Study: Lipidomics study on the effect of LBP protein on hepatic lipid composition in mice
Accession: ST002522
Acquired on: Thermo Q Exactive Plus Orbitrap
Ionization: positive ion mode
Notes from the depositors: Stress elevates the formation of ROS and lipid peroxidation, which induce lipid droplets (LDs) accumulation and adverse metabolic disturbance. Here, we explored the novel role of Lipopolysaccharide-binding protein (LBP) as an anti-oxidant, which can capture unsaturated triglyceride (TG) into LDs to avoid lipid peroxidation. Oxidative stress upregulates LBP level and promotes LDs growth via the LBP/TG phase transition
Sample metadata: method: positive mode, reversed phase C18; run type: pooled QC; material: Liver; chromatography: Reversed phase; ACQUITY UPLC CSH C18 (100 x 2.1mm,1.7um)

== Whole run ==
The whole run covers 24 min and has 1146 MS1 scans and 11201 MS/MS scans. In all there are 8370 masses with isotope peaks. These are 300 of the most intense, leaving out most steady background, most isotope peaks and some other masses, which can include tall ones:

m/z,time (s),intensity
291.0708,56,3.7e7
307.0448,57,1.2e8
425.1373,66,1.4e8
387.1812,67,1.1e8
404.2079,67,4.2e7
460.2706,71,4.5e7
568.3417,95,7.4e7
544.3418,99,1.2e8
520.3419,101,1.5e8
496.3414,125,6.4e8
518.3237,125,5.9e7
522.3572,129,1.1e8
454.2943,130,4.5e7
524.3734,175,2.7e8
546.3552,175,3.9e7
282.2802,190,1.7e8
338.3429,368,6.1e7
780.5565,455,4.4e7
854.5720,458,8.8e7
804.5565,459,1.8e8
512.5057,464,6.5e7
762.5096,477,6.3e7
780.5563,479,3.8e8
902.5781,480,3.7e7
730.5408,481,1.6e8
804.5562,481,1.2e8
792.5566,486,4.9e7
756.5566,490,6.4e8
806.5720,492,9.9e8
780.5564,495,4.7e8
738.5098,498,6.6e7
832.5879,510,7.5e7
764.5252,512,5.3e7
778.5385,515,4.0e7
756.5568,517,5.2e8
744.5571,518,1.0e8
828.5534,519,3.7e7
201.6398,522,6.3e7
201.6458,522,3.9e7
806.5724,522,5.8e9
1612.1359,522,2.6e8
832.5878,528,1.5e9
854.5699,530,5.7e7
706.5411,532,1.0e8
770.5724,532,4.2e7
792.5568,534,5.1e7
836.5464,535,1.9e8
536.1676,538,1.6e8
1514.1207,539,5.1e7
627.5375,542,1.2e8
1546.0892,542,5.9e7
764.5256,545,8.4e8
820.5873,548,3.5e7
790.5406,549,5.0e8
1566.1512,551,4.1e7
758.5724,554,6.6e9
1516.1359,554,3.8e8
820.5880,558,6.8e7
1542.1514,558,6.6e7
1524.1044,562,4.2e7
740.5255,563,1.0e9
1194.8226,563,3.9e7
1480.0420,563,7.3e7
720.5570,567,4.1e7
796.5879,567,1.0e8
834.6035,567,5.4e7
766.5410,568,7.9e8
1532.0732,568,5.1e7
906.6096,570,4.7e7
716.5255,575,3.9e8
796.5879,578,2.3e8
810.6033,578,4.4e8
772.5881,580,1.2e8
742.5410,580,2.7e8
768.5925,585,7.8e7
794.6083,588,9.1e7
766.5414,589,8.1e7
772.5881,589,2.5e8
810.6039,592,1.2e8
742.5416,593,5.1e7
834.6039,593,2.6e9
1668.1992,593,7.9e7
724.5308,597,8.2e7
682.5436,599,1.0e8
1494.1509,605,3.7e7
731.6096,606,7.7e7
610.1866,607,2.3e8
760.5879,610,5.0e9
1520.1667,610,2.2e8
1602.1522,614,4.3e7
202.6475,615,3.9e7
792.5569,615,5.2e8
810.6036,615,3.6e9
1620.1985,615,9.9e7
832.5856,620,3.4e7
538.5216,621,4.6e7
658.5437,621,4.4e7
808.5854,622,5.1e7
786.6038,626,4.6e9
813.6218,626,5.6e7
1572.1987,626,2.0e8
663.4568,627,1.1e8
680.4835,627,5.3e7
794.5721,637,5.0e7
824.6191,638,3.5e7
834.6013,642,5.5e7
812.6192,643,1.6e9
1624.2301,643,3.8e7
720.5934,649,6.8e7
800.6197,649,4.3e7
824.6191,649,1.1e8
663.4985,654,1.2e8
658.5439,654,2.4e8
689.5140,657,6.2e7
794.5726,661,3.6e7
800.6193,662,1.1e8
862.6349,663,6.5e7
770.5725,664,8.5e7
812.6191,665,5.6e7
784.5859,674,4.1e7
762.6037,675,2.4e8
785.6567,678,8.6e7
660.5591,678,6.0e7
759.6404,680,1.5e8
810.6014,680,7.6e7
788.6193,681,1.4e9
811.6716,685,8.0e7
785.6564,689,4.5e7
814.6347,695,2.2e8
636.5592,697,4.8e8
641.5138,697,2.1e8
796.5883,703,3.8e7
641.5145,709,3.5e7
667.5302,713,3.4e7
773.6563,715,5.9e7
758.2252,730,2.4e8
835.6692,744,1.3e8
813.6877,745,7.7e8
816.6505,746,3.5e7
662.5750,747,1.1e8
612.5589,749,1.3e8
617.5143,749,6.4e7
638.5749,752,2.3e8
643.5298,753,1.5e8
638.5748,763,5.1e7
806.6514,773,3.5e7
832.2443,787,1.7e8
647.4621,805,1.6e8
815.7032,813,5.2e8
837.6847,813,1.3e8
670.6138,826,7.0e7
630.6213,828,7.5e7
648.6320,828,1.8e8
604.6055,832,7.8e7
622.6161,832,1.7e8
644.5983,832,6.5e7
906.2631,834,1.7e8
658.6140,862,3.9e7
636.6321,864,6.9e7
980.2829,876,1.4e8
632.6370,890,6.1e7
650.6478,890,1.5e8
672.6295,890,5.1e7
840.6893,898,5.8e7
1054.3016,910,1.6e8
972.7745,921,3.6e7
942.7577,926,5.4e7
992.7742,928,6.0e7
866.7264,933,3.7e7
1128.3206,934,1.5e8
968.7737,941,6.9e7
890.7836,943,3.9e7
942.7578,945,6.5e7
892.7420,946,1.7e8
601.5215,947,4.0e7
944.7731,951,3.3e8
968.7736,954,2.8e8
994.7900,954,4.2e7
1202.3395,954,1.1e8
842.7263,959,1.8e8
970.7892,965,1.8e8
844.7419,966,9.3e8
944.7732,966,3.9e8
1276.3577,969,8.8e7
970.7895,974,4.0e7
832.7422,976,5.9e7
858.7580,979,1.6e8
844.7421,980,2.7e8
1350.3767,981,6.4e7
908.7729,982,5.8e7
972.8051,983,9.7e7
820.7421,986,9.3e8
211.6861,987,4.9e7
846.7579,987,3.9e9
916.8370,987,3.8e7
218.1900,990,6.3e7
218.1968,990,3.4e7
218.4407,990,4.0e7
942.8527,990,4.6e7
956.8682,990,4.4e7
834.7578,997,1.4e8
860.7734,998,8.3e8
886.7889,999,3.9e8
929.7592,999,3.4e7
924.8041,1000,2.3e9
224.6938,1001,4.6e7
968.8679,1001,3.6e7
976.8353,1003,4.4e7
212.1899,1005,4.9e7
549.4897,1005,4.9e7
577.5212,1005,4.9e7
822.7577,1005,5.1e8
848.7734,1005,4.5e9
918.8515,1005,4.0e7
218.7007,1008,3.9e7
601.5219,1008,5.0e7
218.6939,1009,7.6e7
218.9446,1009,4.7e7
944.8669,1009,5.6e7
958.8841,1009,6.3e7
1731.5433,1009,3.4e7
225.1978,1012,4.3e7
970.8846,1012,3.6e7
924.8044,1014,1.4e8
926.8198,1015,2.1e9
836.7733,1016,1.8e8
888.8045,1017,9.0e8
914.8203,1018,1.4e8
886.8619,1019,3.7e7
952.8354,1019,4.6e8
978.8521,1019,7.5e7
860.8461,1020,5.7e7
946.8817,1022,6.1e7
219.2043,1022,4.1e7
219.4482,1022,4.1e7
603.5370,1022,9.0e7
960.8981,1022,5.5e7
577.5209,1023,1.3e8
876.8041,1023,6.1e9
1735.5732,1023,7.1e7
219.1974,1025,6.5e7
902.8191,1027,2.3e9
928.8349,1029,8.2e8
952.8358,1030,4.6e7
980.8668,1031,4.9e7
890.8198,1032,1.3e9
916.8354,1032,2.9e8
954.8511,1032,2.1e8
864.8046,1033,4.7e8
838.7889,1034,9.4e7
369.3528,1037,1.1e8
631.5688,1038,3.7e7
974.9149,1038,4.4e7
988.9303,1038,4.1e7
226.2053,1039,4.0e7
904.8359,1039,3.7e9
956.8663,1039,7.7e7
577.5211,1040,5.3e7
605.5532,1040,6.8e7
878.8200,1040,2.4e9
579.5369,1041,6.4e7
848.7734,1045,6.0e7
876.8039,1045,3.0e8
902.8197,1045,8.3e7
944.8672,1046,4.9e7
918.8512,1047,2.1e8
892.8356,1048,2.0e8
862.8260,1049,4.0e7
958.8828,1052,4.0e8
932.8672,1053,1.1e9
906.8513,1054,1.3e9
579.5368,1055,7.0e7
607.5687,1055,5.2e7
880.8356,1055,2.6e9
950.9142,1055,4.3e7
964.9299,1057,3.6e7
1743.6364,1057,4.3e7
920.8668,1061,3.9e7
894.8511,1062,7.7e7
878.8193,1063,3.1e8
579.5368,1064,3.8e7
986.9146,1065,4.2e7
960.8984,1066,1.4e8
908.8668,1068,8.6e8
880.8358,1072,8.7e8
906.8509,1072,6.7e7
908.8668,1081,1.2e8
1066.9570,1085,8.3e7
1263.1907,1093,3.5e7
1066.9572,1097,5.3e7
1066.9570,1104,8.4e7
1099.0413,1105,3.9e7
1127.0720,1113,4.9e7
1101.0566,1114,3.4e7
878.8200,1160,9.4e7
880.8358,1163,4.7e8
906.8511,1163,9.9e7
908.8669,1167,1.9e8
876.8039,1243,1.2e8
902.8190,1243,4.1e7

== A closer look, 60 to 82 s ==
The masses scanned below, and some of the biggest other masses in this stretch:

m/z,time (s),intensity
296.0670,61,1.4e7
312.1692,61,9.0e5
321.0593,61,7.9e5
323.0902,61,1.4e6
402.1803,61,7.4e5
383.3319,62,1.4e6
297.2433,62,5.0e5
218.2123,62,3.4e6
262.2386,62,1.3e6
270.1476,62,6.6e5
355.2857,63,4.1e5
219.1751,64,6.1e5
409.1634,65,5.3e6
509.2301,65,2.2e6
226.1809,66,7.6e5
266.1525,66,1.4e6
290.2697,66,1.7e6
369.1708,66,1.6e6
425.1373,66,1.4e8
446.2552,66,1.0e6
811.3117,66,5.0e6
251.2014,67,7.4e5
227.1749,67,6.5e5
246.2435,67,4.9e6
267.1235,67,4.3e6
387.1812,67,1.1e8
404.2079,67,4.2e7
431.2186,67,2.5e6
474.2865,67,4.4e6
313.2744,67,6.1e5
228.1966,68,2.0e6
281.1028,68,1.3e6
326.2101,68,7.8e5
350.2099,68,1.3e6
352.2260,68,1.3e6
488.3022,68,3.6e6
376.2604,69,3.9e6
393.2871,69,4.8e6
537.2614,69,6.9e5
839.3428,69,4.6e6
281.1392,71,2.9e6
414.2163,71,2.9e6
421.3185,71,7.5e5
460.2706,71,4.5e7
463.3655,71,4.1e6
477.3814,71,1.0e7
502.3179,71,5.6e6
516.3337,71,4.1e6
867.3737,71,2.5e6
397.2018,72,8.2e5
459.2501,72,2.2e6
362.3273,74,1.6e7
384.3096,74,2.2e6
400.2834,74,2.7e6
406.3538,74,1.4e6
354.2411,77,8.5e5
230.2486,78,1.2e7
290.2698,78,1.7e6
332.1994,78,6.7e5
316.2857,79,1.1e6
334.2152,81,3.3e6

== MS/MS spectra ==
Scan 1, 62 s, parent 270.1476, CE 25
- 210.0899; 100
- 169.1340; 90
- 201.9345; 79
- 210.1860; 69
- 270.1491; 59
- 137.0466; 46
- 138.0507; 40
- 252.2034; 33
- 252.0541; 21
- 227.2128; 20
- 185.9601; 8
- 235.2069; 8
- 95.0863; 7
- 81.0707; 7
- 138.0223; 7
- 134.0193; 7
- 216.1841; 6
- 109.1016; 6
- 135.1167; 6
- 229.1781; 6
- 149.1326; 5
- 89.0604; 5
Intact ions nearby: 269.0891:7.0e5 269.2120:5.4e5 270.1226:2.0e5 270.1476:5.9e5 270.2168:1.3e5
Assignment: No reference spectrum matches. Formula: undetermined. Small ions: 109.1016 C8H13+, 95.0863 C7H11+, 89.0604 C4H9O2+, 81.0707 C6H9+. The spectrum may be mixed.

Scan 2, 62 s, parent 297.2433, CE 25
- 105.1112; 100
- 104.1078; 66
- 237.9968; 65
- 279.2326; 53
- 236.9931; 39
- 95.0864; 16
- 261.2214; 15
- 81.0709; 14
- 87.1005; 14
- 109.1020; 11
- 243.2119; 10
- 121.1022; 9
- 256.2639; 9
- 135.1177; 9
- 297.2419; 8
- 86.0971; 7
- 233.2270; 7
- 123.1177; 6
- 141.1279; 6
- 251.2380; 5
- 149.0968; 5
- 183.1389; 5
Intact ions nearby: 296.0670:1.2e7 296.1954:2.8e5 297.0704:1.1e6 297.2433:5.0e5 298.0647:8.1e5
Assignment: Best ion formula, uncertain: C18H33O3+. Much of the strong signal is not assigned to this ion. The spectrum may be mixed.

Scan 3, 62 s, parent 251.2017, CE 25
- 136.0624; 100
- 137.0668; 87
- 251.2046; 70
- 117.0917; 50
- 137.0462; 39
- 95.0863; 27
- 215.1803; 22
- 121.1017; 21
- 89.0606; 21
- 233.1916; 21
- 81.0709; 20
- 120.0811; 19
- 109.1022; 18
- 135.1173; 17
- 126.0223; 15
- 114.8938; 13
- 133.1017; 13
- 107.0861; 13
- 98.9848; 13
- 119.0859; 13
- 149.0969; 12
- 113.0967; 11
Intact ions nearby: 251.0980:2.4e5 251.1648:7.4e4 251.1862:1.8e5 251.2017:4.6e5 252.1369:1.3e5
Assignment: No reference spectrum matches. Formula: undetermined. Small ions: 135.1173 C10H15+, 133.1017 C10H13+, 121.1017 C9H13+, 119.0859 C9H11+, 109.1022 C8H13+, 107.0861 C8H11+, 95.0863 C7H11+, 89.0606 C4H9O2+, 81.0709 C6H9+. Often a marker: 89.0606 (polyethylene glycol unit); isomers are possible. The spectrum may be mixed.

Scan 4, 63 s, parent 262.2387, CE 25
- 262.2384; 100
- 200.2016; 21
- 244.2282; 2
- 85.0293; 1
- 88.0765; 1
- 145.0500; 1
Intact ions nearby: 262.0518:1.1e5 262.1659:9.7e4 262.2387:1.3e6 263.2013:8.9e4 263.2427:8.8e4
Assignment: Tentatively 2-[2-(2-hydroxyethoxy)ethyl-octylamino]ethanol, CCCCCCCCN(CCO)CCOCCO (C14H31NO3, [M+H]+). Confidence 0.68. Class: Organonitrogen compounds.
Assigned peaks: 85.0293 C4H5O2+ | 88.0765 C4H10NO+ | 200.2016 C12H26NO+ | 244.2282 C14H30NO2+ | 262.2384 C14H32NO3+ precursor
Ranked candidates for C14H31NO3 [M+H]+: 2-[2-(2-hydroxyethoxy)ethyl-octylamino]ethanol, CCCCCCCCN(CCO)CCOCCO: 68% | other: 32%

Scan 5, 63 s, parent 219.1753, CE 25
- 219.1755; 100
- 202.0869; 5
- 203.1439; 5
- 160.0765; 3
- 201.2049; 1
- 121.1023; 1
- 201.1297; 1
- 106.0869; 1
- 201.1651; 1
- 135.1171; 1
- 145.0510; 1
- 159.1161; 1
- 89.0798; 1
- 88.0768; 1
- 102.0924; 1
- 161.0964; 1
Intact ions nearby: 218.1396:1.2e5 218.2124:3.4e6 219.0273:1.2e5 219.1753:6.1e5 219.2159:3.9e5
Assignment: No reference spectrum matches. Formula: undetermined. Small ions: 121.1023 C9H13+. The spectrum may be mixed.

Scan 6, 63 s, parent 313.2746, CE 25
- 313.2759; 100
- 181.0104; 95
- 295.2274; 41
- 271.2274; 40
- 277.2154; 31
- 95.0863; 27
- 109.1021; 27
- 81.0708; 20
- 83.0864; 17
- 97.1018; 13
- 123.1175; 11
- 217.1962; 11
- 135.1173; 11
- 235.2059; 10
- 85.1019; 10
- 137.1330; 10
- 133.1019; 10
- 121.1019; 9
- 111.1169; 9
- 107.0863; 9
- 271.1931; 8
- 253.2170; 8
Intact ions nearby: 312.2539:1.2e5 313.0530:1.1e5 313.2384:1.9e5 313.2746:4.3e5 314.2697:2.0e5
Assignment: The ion is C19H37O3+. A better scan would help confirm this.

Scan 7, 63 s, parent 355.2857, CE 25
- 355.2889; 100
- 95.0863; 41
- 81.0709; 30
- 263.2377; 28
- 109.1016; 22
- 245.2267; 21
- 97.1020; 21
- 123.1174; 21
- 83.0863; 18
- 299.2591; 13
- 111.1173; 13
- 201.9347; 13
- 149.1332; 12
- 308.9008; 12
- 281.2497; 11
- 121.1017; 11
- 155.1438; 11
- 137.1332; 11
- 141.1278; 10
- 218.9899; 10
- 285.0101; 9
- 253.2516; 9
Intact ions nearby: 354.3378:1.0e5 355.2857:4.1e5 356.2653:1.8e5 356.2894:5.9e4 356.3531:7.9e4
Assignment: The ion is C21H39O4+. Confidence 0.99.
Assigned peaks: 81.0709 C6H9+ | 83.0863 C6H11+ | 95.0863 C7H11+ | 97.1020 C7H13+ | 109.1016 C8H13+ | 111.1173 C8H15+ | 121.1017 C9H13+ | 123.1174 C9H15+ | 137.1332 C10H17+ | 141.1278 C9H17O+ | 149.1332 C11H17+ | 155.1438 C10H19O+ | 281.2497 C18H33O2+ | 355.2889 C21H39O4+ precursor

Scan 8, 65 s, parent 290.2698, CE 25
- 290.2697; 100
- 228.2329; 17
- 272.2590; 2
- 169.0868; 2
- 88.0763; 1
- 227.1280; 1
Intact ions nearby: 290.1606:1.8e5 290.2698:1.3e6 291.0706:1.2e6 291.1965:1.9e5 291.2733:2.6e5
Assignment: The ion is C16H36NO3+.

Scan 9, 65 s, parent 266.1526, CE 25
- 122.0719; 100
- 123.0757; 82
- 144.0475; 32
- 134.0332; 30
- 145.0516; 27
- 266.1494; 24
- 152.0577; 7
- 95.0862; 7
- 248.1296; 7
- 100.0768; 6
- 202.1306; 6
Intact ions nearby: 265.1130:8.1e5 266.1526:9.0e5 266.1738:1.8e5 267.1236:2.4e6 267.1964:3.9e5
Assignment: The ion is C13H25KNO2+. Another ion of the same compound would help confirm this.

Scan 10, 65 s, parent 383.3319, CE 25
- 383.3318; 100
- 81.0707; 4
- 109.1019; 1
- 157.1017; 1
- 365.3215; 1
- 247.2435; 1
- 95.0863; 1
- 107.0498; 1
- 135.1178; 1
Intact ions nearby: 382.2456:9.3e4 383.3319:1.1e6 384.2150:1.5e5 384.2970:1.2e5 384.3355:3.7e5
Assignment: The ion is C27H43O+. Confidence 1.00. Class: Steroids and steroid derivatives.
Assigned peaks: 81.0707 C6H9+ | 95.0863 C7H11+ | 107.0498 C7H7O+ | 109.1019 C8H13+ | 135.1178 C10H15+ | 157.1017 C12H13+ | 247.2435 C18H31+ | 383.3318 C27H43O+ precursor

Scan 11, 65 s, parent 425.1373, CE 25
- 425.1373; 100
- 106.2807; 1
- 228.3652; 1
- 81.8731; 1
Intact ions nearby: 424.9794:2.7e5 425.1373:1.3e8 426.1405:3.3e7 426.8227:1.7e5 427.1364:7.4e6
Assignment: Best ion formula, uncertain: C22H26KO6+. Another ion of the same compound would help confirm this.

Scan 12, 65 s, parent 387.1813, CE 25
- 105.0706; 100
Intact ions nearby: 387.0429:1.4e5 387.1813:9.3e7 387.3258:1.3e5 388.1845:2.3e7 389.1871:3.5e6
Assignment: Comes out with scan 11, and together they fit one molecule, C22H26O6, as [M+K]+ there and [M+H]+ here. The ion is then C22H27O6+.
Assigned peaks: 105.0706 C8H9+

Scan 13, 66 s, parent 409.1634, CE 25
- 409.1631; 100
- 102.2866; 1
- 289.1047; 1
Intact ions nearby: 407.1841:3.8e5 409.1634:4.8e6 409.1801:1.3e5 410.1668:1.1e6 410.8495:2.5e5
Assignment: Elutes with scan 11, and together they fit one molecule, C22H26O6, as [M+K]+ there and [M+Na]+ here. So this ion is probably C22H26NaO6+.

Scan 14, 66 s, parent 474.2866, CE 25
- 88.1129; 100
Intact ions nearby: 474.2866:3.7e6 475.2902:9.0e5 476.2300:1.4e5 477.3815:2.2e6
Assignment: Best ion formula, uncertain: C27H40NO6+. A better scan would help confirm this. Confidence 0.89.
Assigned peaks: 88.1129 C5H14N+

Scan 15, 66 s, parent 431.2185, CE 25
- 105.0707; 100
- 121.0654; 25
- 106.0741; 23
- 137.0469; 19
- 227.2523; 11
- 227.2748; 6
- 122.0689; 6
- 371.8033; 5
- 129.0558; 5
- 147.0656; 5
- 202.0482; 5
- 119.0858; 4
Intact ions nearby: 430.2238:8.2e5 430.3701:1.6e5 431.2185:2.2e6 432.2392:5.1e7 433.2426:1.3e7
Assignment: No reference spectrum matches. Formula: undetermined. Small ions: 137.0469 C5H5N4O+, 129.0558 C6H9O3+, 105.0707 C8H9+.

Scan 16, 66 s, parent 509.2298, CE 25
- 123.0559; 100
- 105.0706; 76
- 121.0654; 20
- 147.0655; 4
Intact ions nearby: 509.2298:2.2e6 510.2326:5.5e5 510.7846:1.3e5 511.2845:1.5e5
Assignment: Best ion formula, uncertain: C28H38KO6+. Another ion of the same compound would help confirm this.

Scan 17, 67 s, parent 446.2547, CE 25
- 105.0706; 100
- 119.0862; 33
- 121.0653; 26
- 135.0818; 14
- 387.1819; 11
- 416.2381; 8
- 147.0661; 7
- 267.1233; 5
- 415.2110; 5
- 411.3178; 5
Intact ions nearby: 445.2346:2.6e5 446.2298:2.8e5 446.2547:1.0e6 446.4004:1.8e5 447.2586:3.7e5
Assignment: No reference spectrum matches. Formula: undetermined. Losses from the precursor: C3H9N to 387.1819. Small ions: 135.0818 C9H11O+, 119.0862 C9H11+, 105.0706 C8H9+.

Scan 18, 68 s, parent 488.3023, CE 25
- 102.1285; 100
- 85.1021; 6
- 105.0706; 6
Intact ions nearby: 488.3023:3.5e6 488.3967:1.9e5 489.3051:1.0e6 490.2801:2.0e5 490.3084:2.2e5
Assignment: Best ion formula, uncertain: C28H42NO6+. Confidence 0.81.
Assigned peaks: 85.1021 C6H13+ | 102.1285 C6H16N+ | 105.0706 C8H9+

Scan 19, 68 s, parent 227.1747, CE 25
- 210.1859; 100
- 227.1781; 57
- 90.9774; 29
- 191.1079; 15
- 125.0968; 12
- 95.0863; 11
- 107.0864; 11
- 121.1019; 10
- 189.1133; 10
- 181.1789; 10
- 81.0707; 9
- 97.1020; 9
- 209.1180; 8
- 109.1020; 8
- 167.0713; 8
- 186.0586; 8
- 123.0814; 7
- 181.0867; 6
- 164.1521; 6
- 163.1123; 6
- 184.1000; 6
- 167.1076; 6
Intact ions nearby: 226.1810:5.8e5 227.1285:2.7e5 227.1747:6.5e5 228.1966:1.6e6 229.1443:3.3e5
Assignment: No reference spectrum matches. Formula: undetermined. Small ions: 123.0814 C8H11O+, 121.1019 C9H13+, 109.1020 C8H13+, 107.0864 C8H11+, 97.1020 C7H13+, 95.0863 C7H11+, 81.0707 C6H9+.

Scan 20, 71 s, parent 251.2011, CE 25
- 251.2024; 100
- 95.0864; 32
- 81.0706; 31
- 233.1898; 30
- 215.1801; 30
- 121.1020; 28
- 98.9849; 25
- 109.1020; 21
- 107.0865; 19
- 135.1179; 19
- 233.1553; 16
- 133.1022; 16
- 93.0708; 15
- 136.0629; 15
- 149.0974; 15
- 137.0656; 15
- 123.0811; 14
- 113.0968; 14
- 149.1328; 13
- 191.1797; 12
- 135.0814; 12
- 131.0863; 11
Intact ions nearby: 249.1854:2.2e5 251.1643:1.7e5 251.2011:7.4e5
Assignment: The ion is C16H27O2+. Confidence 1.00.
Assigned peaks: 81.0706 C6H9+ | 93.0708 C7H9+ | 95.0864 C7H11+ | 107.0865 C8H11+ | 109.1020 C8H13+ | 113.0968 C7H13O+ | 121.1020 C9H13+ | 123.0811 C8H11O+ | 131.0863 C10H11+ | 133.1022 C10H13+ | 135.0814 C9H11O+ | 135.1179 C10H15+ | 149.0974 C10H13O+ | 149.1328 C11H17+ | 251.2024 C16H27O2+ precursor

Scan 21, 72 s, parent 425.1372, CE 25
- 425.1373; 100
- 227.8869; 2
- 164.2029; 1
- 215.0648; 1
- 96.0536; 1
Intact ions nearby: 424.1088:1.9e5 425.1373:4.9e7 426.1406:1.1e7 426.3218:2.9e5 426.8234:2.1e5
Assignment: The ion is C22H26KO6+. Another ion of the same compound would help confirm this.

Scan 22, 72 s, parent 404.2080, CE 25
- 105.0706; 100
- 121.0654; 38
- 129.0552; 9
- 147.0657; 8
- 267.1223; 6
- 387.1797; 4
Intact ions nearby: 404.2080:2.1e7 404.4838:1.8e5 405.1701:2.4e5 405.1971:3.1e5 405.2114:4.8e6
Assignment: Appears at about the same time as scan 11, and the two masses fit one molecule, C22H26O6, as [M+K]+ there and [M+NH4]+ here. That would make the ion C22H30NO6+.
Assigned peaks: 105.0706 C8H9+ | 121.0654 C8H9O+ | 129.0552 C6H9O3+ | 147.0657 C6H11O4+
Ranked candidates for C22H26O6 [M+NH4]+: Cc1ccc(C2OC3COC(c4ccc(C)cc4)OC3C(C(O)CO)O2)cc1: 47% | Cc1ccc(C2OCC(C(O)C(O)C3COC(c4ccc(C)cc4)O3)O2)cc1: 9% | Cc1ccccc1C1OC2COC(c3ccccc3C)OC2C(C(O)CO)O1: 4% | Cc1ccc(C2OCC(C3OC(c4ccc(C)cc4)OC3C(O)CO)O2)cc1: 3% | other: 37%

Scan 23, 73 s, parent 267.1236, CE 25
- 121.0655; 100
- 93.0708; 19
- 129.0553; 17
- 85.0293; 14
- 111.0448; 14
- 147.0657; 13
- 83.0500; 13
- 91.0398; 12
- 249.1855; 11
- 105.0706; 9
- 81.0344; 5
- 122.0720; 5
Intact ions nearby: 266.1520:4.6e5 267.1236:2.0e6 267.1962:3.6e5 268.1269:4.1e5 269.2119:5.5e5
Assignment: The ion is C14H19O5+. Confidence 0.99.
Assigned peaks: 81.0344 C5H5O+ | 83.0500 C5H7O+ | 85.0293 C4H5O2+ | 91.0398 C3H7O3+ | 93.0708 C7H9+ | 105.0706 C8H9+ | 111.0448 C6H7O2+ | 121.0655 C8H9O+ | 129.0553 C6H9O3+ | 147.0657 C6H11O4+

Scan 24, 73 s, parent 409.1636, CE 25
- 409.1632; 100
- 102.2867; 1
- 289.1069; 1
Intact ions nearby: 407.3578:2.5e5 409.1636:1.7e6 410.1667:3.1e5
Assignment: Comes out with scan 22, and together they fit one molecule, C22H26O6, as [M+NH4]+ there and [M+Na]+ here. The ion is then C22H26NaO6+.

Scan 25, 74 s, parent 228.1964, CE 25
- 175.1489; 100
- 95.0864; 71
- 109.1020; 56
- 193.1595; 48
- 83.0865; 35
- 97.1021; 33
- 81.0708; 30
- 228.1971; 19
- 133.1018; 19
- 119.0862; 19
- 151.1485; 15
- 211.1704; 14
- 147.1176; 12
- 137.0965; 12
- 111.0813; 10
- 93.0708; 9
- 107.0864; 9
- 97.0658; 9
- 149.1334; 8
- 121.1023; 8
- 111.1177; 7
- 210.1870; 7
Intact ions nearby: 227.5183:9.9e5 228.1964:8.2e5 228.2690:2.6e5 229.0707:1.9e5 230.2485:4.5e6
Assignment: The ion is C13H26NO2+. Confidence 1.00. Class: Fatty Acyls.
Assigned peaks: 81.0708 C6H9+ | 83.0865 C6H11+ | 93.0708 C7H9+ | 95.0864 C7H11+ | 97.0658 C6H9O+ | 97.1021 C7H13+ | 107.0864 C8H11+ | 109.1020 C8H13+ | 111.0813 C7H11O+ | 111.1177 C8H15+ | 119.0862 C9H11+ | 121.1023 C9H13+ | 133.1018 C10H13+ | 147.1176 C11H15+ | 149.1334 C11H17+ | 151.1485 C11H19+ | 175.1489 C13H19+ | 193.1595 C13H21O+ | 210.1870 C13H24NO+ | 211.1704 C13H23O2+ | 228.1971 C13H26NO2+ precursor

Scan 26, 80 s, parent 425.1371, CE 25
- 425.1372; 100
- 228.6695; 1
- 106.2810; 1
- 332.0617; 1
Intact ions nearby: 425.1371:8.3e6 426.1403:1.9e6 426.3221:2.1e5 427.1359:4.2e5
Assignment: Comes out with scan 22, and together they fit one molecule, C22H26O6, as [M+NH4]+ there and [M+K]+ here. So this ion is probably C22H26KO6+.

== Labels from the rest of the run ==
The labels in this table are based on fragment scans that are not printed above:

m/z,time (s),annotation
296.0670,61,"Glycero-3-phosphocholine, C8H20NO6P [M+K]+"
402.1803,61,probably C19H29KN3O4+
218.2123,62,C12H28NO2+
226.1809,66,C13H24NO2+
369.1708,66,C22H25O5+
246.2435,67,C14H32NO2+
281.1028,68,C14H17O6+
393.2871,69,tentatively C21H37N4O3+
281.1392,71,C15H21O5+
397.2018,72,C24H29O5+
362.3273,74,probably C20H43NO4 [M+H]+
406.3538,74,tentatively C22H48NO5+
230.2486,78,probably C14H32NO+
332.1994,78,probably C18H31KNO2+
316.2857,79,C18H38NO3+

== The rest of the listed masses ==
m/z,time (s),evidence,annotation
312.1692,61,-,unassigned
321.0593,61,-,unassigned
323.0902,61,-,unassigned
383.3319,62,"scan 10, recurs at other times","C27H43O+ (perhaps background, or a peak's tail)"
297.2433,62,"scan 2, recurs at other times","tentatively C18H33O3+ (the spectrum may be mixed) (perhaps background, or a peak's tail)"
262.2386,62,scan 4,"tentatively 2-[2-(2-hydroxyethoxy)ethyl-octylamino]ethanol, C14H31NO3 [M+H]+, usually a lab contaminant"
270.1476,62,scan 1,unassigned
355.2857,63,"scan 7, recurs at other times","C21H39O4+ (perhaps background, or a peak's tail)"
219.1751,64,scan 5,unassigned
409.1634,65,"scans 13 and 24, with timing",probably [M+Na]+ of the molecule that gives 404.2079 (C22H26O6)
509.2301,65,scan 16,tentatively C28H38KO6+
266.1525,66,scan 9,probably C13H25KNO2+
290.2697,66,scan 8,probably C16H36NO3+
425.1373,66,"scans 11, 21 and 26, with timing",probably [M+K]+ of the molecule that gives 404.2079 (C22H26O6)
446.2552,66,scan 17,unassigned
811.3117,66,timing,probably [2M+K]+ of the molecule that gives 404.2079 (C22H26O6)
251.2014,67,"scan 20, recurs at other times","C16H27O2+ (perhaps background, or a peak's tail)"
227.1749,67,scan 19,unassigned
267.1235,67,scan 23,C14H19O5+
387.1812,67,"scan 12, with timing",probably [M+H]+ of the molecule that gives 404.2079 (C22H26O6)
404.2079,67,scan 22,probably C22H26O6 [M+NH4]+
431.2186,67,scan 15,unassigned
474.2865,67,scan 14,tentatively C27H40NO6+
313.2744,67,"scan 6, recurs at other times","probably C19H37O3+ (perhaps background, or a peak's tail)"
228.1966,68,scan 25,C13H26NO2+
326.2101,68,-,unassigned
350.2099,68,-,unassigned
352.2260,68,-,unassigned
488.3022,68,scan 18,tentatively C28H42NO6+
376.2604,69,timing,probably [M+H]+ of the molecule that gives 393.2871 (tentatively C21H33N3O3)
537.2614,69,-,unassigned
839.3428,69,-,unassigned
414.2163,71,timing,probably [M+K]+ of the molecule that gives 393.2871 (tentatively C21H33N3O3)
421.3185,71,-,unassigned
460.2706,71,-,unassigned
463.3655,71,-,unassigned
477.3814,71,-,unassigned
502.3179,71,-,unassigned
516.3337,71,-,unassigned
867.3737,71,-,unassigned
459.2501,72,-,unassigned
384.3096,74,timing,probably [M+Na]+ of the molecule that gives 362.3273 (C20H43NO4)
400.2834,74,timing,probably [M+K]+ of the molecule that gives 362.3273 (C20H43NO4)
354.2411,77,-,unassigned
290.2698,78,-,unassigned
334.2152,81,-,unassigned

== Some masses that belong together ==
- At 67 s, 5 masses probably come from one molecule, C22H26O6: 404.2079 [M+NH4]+, 387.1812 [M+H]+, 409.1634 [M+Na]+, 425.1373 [M+K]+ and 811.3117 [2M+K]+.
- At 69 s, 3 masses probably come from one molecule, C21H33N3O3: 393.2871 [M+NH4]+, 376.2604 [M+H]+ and 414.2163 [M+K]+.
- At 74 s, 3 masses probably come from one molecule, C20H43NO4: 362.3273 [M+H]+, 384.3096 [M+Na]+ and 400.2834 [M+K]+.